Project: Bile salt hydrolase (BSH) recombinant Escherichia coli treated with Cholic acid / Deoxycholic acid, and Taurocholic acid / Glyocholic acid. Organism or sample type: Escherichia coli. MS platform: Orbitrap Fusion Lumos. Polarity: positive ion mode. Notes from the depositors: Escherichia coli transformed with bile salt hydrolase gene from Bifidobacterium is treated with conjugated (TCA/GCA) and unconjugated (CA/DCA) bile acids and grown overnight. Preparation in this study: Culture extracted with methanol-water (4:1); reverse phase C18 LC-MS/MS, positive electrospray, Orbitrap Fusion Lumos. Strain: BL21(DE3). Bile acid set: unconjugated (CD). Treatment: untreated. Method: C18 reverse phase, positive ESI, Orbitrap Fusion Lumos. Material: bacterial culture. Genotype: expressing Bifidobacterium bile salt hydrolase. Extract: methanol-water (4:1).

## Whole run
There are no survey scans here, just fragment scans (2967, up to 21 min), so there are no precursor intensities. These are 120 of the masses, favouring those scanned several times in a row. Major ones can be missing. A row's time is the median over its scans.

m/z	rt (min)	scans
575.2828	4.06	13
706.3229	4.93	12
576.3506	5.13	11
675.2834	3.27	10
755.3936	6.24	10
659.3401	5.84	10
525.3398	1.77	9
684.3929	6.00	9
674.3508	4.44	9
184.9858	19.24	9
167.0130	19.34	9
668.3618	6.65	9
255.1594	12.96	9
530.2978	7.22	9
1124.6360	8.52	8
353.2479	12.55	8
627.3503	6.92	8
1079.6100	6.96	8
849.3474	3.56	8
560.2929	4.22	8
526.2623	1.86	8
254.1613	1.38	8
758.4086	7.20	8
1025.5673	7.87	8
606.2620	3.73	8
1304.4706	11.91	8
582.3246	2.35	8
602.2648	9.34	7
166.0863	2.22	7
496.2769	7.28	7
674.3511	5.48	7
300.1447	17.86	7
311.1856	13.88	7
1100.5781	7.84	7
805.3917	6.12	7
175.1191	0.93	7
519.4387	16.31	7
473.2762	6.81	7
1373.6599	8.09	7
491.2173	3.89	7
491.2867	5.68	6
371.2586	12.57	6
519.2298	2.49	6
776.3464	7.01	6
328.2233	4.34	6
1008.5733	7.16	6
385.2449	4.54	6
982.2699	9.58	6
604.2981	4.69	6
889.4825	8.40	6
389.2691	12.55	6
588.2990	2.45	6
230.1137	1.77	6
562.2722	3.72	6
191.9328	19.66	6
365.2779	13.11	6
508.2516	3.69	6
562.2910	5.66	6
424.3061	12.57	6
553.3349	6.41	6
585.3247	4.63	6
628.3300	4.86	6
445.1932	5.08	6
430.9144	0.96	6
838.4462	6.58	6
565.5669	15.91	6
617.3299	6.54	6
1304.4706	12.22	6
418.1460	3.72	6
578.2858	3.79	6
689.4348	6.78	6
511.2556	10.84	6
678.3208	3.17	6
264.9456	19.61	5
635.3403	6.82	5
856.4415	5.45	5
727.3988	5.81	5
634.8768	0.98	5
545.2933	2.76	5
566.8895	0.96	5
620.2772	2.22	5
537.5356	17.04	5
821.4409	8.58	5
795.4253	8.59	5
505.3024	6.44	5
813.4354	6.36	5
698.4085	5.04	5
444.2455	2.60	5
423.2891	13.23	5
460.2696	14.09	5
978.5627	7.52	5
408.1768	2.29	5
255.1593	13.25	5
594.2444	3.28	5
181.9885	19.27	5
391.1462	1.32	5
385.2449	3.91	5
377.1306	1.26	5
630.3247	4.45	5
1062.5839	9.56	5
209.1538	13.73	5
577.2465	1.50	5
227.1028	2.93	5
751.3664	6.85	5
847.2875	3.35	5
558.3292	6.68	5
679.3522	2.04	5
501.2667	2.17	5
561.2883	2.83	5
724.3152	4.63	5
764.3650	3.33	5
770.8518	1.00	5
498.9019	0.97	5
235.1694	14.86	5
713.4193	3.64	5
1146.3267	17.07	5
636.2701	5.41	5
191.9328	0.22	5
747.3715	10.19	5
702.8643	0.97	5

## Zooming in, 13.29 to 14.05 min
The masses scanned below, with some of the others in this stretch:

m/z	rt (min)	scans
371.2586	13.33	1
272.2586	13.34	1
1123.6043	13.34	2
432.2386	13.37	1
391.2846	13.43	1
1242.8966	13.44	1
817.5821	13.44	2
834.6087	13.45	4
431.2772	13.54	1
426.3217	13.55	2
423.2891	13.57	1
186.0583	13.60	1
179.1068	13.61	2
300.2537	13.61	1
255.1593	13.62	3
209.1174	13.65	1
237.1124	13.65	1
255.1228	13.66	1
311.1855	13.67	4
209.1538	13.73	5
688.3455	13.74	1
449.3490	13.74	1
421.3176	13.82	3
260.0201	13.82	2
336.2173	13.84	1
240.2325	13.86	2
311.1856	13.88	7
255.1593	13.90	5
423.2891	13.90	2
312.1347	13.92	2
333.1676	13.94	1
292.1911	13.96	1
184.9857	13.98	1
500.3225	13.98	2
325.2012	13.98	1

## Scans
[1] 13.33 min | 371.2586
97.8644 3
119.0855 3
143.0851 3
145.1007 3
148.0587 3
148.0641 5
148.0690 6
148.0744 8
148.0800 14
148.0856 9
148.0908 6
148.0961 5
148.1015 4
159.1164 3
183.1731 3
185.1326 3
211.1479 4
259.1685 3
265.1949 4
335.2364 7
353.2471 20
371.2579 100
Composition C24H35O3+; not identified further. A better scan would help confirm this.

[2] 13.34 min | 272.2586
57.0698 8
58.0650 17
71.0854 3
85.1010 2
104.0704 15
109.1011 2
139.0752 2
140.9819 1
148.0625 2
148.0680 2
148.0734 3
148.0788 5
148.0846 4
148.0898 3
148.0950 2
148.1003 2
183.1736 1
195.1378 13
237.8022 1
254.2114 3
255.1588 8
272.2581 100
Composition C16H34NO2+; not identified further.

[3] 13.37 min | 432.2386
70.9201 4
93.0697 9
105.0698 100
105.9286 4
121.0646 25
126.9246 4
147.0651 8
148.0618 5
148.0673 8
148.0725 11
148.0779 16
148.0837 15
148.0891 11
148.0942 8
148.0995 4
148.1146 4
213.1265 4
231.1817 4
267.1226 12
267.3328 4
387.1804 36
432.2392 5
Best ion formula, uncertain: C24H34NO6+. A better scan would help confirm this. Confidence 0.83.
Assigned peaks:
- 93.0697 = C7H9+
- 105.0698 = C8H9+
- 121.0646 = C8H9O+
- 147.0651 = C6H11O4+
- 213.1265 = C15H17O+
- 267.1226 = C14H19O5+
- 387.1804 = C22H27O6+ (loss of C2H7N)
- 432.2392 = precursor

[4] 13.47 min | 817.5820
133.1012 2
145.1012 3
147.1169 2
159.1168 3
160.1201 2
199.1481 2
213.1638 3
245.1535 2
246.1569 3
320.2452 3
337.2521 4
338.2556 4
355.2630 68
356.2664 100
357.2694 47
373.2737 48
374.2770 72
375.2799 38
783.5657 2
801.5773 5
Composition C48H81O10+; not identified further. Some main peaks are unassigned, so the spectrum may be mixed.

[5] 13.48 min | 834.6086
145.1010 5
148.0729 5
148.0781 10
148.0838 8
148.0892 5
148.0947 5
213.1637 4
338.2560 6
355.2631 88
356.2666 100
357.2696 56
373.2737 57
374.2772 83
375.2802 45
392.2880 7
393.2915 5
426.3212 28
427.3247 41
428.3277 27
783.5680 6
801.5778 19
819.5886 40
Best ion formula, uncertain: C48H84NO10+.

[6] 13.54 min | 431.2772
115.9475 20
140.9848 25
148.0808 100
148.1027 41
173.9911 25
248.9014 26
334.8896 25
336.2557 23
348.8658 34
Composition C24H40NaO5+; not identified further. This ion alone may not settle the call. Some main peaks are unassigned, so the spectrum may be mixed.

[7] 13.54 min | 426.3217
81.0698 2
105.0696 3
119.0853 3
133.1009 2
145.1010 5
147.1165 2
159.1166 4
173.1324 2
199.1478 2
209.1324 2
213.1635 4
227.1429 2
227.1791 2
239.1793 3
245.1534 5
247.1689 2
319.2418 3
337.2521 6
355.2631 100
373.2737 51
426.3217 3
Putatively cholic acid (C24H40O5, [M+NH4]+): C1CC(O)CC2CC(O)C3C(CC(O)C4(C)C(C(C)CCC(=O)O)CCC34)C12C Regioisomers cannot be ruled out by MS2. (Lipids and lipid-like molecules > Steroids and steroid derivatives).
Assigned peaks:
- 81.0698 = C6H9+
- 105.0696 = C8H9+
- 119.0853 = C9H11+
- 133.1009 = C10H13+
- 145.1010 = C11H13+
- 147.1165 = C11H15+
- 159.1166 = C12H15+
- 173.1324 = C13H17+
- 199.1478 = C15H19+
- 209.1324 = C16H17+
- 213.1635 = C16H21+
- 227.1429 = C16H19O+
- 227.1791 = C17H23+
- 337.2521 = C24H33O+
- 355.2631 = C24H35O2+
- 373.2737 = C24H37O3+ (loss of 2 H2O + NH3)
- 426.3217 = precursor

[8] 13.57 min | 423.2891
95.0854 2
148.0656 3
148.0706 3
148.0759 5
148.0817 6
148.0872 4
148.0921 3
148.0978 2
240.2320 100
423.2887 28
[M+H]+ of C20H42N2O5S; probably CCCCCCCCCCCC(=O)NCCC[N+](C)(C)CC(O)CS(=O)(=O)[O-] or a near isomer. Confidence 0.77. Class: Fatty Acyls.
Assigned peaks:
- 240.2320 = C15H30NO+
- 423.2887 = precursor

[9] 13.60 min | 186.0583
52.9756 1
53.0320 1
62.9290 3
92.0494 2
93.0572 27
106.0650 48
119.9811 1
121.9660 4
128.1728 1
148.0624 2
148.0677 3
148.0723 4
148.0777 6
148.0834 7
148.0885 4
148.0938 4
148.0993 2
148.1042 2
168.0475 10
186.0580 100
Best ion formula, uncertain: C8H12NO2S+. This spectrum alone may not be enough to confirm it. Confidence 0.51.
Assigned peaks:
- 92.0494 = C6H6N+ (loss of C2H6O2S)
- 93.0572 = C6H7N+•
- 106.0650 = C7H8N+ (loss of CH4O2S)
- 168.0475 = C8H10NOS+ (loss of H2O)
- 186.0580 = precursor

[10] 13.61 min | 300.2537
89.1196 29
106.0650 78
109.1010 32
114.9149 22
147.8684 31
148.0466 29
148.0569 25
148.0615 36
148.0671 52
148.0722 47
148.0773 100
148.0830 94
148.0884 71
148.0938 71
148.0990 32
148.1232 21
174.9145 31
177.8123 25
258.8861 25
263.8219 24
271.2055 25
Best ion formula, uncertain: C17H34NO3+. A better scan would help confirm this.

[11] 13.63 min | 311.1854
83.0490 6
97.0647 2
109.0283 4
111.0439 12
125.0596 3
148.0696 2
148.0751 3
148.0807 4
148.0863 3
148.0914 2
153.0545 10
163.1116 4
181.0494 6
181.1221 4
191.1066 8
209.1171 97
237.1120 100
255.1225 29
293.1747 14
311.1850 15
Likely formula C17H26O5 ([M+H]+, ion C17H27O5+). Confidence 0.82.
Assigned peaks:
- 83.0490 = C5H7O+
- 109.0283 = C6H5O2+
- 111.0439 = C6H7O2+
- 153.0545 = C8H9O3+
- 163.1116 = C11H15O+
- 181.0494 = C9H9O4+
- 181.1221 = C11H17O2+
- 191.1066 = C12H15O2+
- 209.1171 = C12H17O3+
- 237.1120 = C13H17O4+ (loss of C4H10O)
- 255.1225 = C13H19O5+ (loss of C4H8)
- 293.1747 = C17H25O4+ (loss of H2O)
- 311.1850 = precursor

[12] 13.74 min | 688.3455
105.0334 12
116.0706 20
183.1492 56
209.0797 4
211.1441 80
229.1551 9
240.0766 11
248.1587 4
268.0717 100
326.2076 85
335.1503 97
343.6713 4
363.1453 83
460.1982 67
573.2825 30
Best ion formula, uncertain: C36H46N7O7+. Confidence 0.69.
Assigned peaks:
- 105.0334 = C7H5O+
- 116.0706 = C5H10NO2+
- 183.1492 = C10H19N2O+
- 211.1441 = C11H19N2O2+
- 229.1551 = C11H21N2O3+
- 240.0766 = C13H10N3O2+
- 268.0717 = C14H10N3O3+
- 335.1503 = C19H19N4O2+
- 363.1453 = C20H19N4O3+
- 460.1982 = C25H26N5O4+

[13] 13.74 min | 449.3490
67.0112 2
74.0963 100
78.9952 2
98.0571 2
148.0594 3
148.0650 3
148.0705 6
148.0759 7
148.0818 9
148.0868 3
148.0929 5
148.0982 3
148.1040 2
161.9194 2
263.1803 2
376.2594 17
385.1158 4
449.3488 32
Formula candidates: C25H45N4O3+, score 0.16. Fragments with one fitting formula: 74.0963 C4H12N+.

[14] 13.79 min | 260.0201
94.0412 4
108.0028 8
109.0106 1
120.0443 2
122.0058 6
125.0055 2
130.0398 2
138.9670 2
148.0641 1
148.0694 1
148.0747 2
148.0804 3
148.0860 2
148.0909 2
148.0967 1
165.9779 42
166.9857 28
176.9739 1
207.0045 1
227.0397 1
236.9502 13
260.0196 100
Likely formula C13H9NOS2 ([M+H]+, ion C13H10NOS2+). Confidence 0.98.
Assigned peaks:
- 108.0028 = C6H4S+•
- 120.0443 = C7H6NO+
- 122.0058 = C6H4NS+
- 125.0055 = C6H5OS+
- 165.9779 = C7H4NS2+ (loss of C6H6O)
- 166.9857 = C7H5NS2+•
- 260.0196 = precursor
Possible structures for C13H9NOS2 [M+H]+ (probability):
- 4-(1,3-benzothiazol-2-ylsulfanyl)phenol, Oc1ccc(Sc2nc3ccccc3s2)cc1 (16%)
- none of these (84%)

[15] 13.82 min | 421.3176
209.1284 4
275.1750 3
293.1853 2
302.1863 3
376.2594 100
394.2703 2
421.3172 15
Formula candidates: C23H41N4O3+, score 0.79. Top candidate: [M+H]+ of C23H40N4O3. Mass differences fit C2H7N to 376.2594.

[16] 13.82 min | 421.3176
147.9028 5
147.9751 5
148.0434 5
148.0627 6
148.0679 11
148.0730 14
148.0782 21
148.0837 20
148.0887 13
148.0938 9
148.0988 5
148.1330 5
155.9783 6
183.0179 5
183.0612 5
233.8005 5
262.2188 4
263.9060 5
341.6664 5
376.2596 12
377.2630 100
Mass differences fit C2H7N to 376.2596. Fragments with one fitting formula: 148.1330 C7H18NO2+.

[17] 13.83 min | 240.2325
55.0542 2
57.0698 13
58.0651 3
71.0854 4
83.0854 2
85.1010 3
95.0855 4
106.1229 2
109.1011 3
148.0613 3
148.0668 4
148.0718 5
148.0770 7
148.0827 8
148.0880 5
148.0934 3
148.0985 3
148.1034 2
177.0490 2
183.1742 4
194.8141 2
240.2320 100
Best ion formula, uncertain: C15H30NO+. Possibly formed in the source.

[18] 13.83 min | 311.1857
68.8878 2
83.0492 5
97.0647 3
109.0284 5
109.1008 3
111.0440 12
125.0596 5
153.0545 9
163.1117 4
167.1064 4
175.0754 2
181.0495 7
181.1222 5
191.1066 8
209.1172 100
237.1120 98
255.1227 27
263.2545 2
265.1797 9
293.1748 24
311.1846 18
Likely formula C17H26O5 ([M+H]+, ion C17H27O5+). Confidence 0.82.
Assigned peaks:
- 83.0492 = C5H7O+
- 109.0284 = C6H5O2+
- 111.0440 = C6H7O2+
- 125.0596 = C7H9O2+
- 153.0545 = C8H9O3+
- 163.1117 = C11H15O+
- 167.1064 = C10H15O2+
- 181.0495 = C9H9O4+
- 181.1222 = C11H17O2+
- 191.1066 = C12H15O2+
- 209.1172 = C12H17O3+
- 237.1120 = C13H17O4+ (loss of C4H10O)
- 255.1227 = C13H19O5+ (loss of C4H8)
- 265.1797 = C16H25O3+ (loss of CH2O2)
- 293.1748 = C17H25O4+ (loss of H2O)
- 311.1846 = precursor

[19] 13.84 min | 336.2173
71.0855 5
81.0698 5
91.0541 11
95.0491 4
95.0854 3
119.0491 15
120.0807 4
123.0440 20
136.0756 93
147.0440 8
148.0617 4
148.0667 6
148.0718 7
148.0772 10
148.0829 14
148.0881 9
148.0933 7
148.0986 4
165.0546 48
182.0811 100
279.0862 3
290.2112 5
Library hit: C10:0 N-Acyl Tyrosine; C19H29NO4; [M+H]+; CCCCCCCCCC(=O)NC(Cc1ccc(O)cc1)C(=O)O. Belongs to Carboxylic acids and derivatives.
Assigned peaks:
- 71.0855 = C5H11+ from *CCCCC
- 81.0698 = C6H9+
- 91.0541 = C7H7+ benzyl/tropylium
- 95.0491 = C6H7O+ from *c1ccc(O)cc1
- 95.0854 = C7H11+
- 119.0491 = C8H7O+
- 123.0440 = C7H7O2+
- 136.0756 = C8H10NO+ tyrosine immonium
- 147.0440 = C9H7O2+
- 165.0546 = C9H9O3+ from *C(Cc1ccc(O)cc1)C(=O)O
- 182.0811 = C9H12NO3+ from *NC(Cc1ccc(O)cc1)C(=O)O
- 290.2112 = C18H28NO2+ (loss of CH2O2)

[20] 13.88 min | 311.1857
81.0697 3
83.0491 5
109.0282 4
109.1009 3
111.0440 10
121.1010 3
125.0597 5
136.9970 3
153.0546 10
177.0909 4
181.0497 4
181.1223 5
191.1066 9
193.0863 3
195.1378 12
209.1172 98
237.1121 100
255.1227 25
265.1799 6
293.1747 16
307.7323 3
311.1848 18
Likely formula C17H26O5 ([M+H]+, ion C17H27O5+). Confidence 0.82.
Assigned peaks:
- 83.0491 = C5H7O+
- 111.0440 = C6H7O2+
- 125.0597 = C7H9O2+
- 153.0546 = C8H9O3+
- 181.0497 = C9H9O4+
- 181.1223 = C11H17O2+
- 191.1066 = C12H15O2+
- 195.1378 = C12H19O2+
- 209.1172 = C12H17O3+
- 237.1121 = C13H17O4+ (loss of C4H10O)
- 255.1227 = C13H19O5+ (loss of C4H8)
- 265.1799 = C16H25O3+ (loss of CH2O2)
- 293.1747 = C17H25O4+ (loss of H2O)
- 311.1848 = precursor

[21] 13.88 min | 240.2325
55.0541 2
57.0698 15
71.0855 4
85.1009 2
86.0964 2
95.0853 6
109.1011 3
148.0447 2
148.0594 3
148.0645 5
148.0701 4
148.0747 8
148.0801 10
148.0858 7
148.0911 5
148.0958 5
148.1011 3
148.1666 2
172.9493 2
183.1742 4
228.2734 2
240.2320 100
Best ion formula, uncertain: C15H30NO+. Possibly formed in the source.

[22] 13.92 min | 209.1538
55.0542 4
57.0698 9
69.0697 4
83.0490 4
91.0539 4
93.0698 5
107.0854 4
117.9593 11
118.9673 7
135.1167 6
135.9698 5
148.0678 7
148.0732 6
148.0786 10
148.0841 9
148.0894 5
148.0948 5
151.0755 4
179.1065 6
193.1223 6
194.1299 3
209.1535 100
Likely formula C13H20O2 ([M+H]+, ion C13H21O2+). Confidence 0.91.
Assigned peaks:
- 55.0542 = C4H7+
- 57.0698 = C4H9+
- 69.0697 = C5H9+
- 83.0490 = C5H7O+
- 91.0539 = C7H7+
- 93.0698 = C7H9+
- 107.0854 = C8H11+
- 135.1167 = C10H15+ (loss of C3H6O2)
- 151.0755 = C9H11O2+ (loss of C4H10)
- 179.1065 = C11H15O2+ (loss of C2H6)
- 193.1223 = C12H17O2+ (loss of CH4)
- 194.1299 = C12H18O2+•
- 209.1535 = precursor

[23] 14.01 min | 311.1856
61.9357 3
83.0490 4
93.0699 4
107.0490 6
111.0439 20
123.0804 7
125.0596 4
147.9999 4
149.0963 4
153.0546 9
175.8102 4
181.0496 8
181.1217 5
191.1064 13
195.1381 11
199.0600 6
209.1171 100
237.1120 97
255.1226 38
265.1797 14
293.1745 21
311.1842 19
Likely formula C17H26O5 ([M+H]+, ion C17H27O5+). Confidence 0.82.
Assigned peaks:
- 83.0490 = C5H7O+
- 93.0699 = C7H9+
- 107.0490 = C7H7O+
- 111.0439 = C6H7O2+
- 123.0804 = C8H11O+
- 153.0546 = C8H9O3+
- 181.0496 = C9H9O4+
- 181.1217 = C11H17O2+
- 191.1064 = C12H15O2+
- 195.1381 = C12H19O2+
- 199.0600 = C9H11O5+
- 209.1171 = C12H17O3+
- 237.1120 = C13H17O4+ (loss of C4H10O)
- 255.1226 = C13H19O5+ (loss of C4H8)
- 265.1797 = C16H25O3+ (loss of CH2O2)
- 293.1745 = C17H25O4+ (loss of H2O)
- 311.1842 = precursor

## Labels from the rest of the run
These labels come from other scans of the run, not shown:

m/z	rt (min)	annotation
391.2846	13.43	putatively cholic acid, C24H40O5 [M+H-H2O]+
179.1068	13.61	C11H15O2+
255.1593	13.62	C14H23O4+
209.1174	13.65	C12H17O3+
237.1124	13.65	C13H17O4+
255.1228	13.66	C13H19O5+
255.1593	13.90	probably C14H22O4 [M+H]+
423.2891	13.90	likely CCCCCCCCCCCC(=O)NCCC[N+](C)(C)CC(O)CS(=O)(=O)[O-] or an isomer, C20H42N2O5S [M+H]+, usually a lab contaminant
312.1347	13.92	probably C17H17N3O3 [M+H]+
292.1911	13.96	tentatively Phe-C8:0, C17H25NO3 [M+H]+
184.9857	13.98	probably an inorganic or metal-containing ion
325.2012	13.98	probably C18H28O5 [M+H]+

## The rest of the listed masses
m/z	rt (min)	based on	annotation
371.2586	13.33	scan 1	probably C24H35O3+
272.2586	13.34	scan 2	probably C16H34NO2+
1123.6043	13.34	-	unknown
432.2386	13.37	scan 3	tentatively C24H34NO6+
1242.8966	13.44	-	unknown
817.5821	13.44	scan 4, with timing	probably [2M+H]+ of the molecule that gives 391.2846 (putatively cholic acid)
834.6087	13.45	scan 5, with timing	probably [2M+NH4]+ of the molecule that gives 391.2846 (putatively cholic acid)
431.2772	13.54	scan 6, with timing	probably [M+Na]+ of the molecule that gives 426.3217 (putatively cholic acid)
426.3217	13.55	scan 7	putatively cholic acid, C24H40O5 [M+NH4]+
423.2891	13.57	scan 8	likely CCCCCCCCCCCC(=O)NCCC[N+](C)(C)CC(O)CS(=O)(=O)[O-] or an isomer, C20H42N2O5S [M+H]+, usually a lab contaminant
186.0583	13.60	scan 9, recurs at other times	tentatively C8H12NO2S+ (perhaps background, or a peak's tail)
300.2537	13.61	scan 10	tentatively C17H34NO3+
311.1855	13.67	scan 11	probably C17H26O5 [M+H]+
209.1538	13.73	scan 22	probably C13H20O2 [M+H]+
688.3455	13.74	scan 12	tentatively C36H46N7O7+
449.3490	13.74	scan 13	unknown
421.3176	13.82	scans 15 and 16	unknown
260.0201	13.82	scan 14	probably C13H9NOS2 [M+H]+
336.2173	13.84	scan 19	putatively C10:0 N-Acyl Tyrosine, C19H29NO4 [M+H]+
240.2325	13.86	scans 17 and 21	tentatively C15H30NO+
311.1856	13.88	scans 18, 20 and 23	probably C17H26O5 [M+H]+
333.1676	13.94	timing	probably [M+Na]+ of the molecule that gives 311.1856 (C17H26O5)
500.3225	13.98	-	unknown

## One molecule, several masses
- At 13.43 min, 3 masses probably come from one molecule, putatively cholic acid (C24H40O5): 391.2846 [M+H-H2O]+, 817.5821 [2M+H]+ and 834.6087 [2M+NH4]+.
- At 13.55 min, 2 masses probably come from one molecule, putatively cholic acid (C24H40O5): 426.3217 [M+NH4]+ and 431.2772 [M+Na]+.
- At 13.88 min, 2 masses probably come from one molecule, C17H26O5: 311.1856 [M+H]+ and 333.1676 [M+Na]+.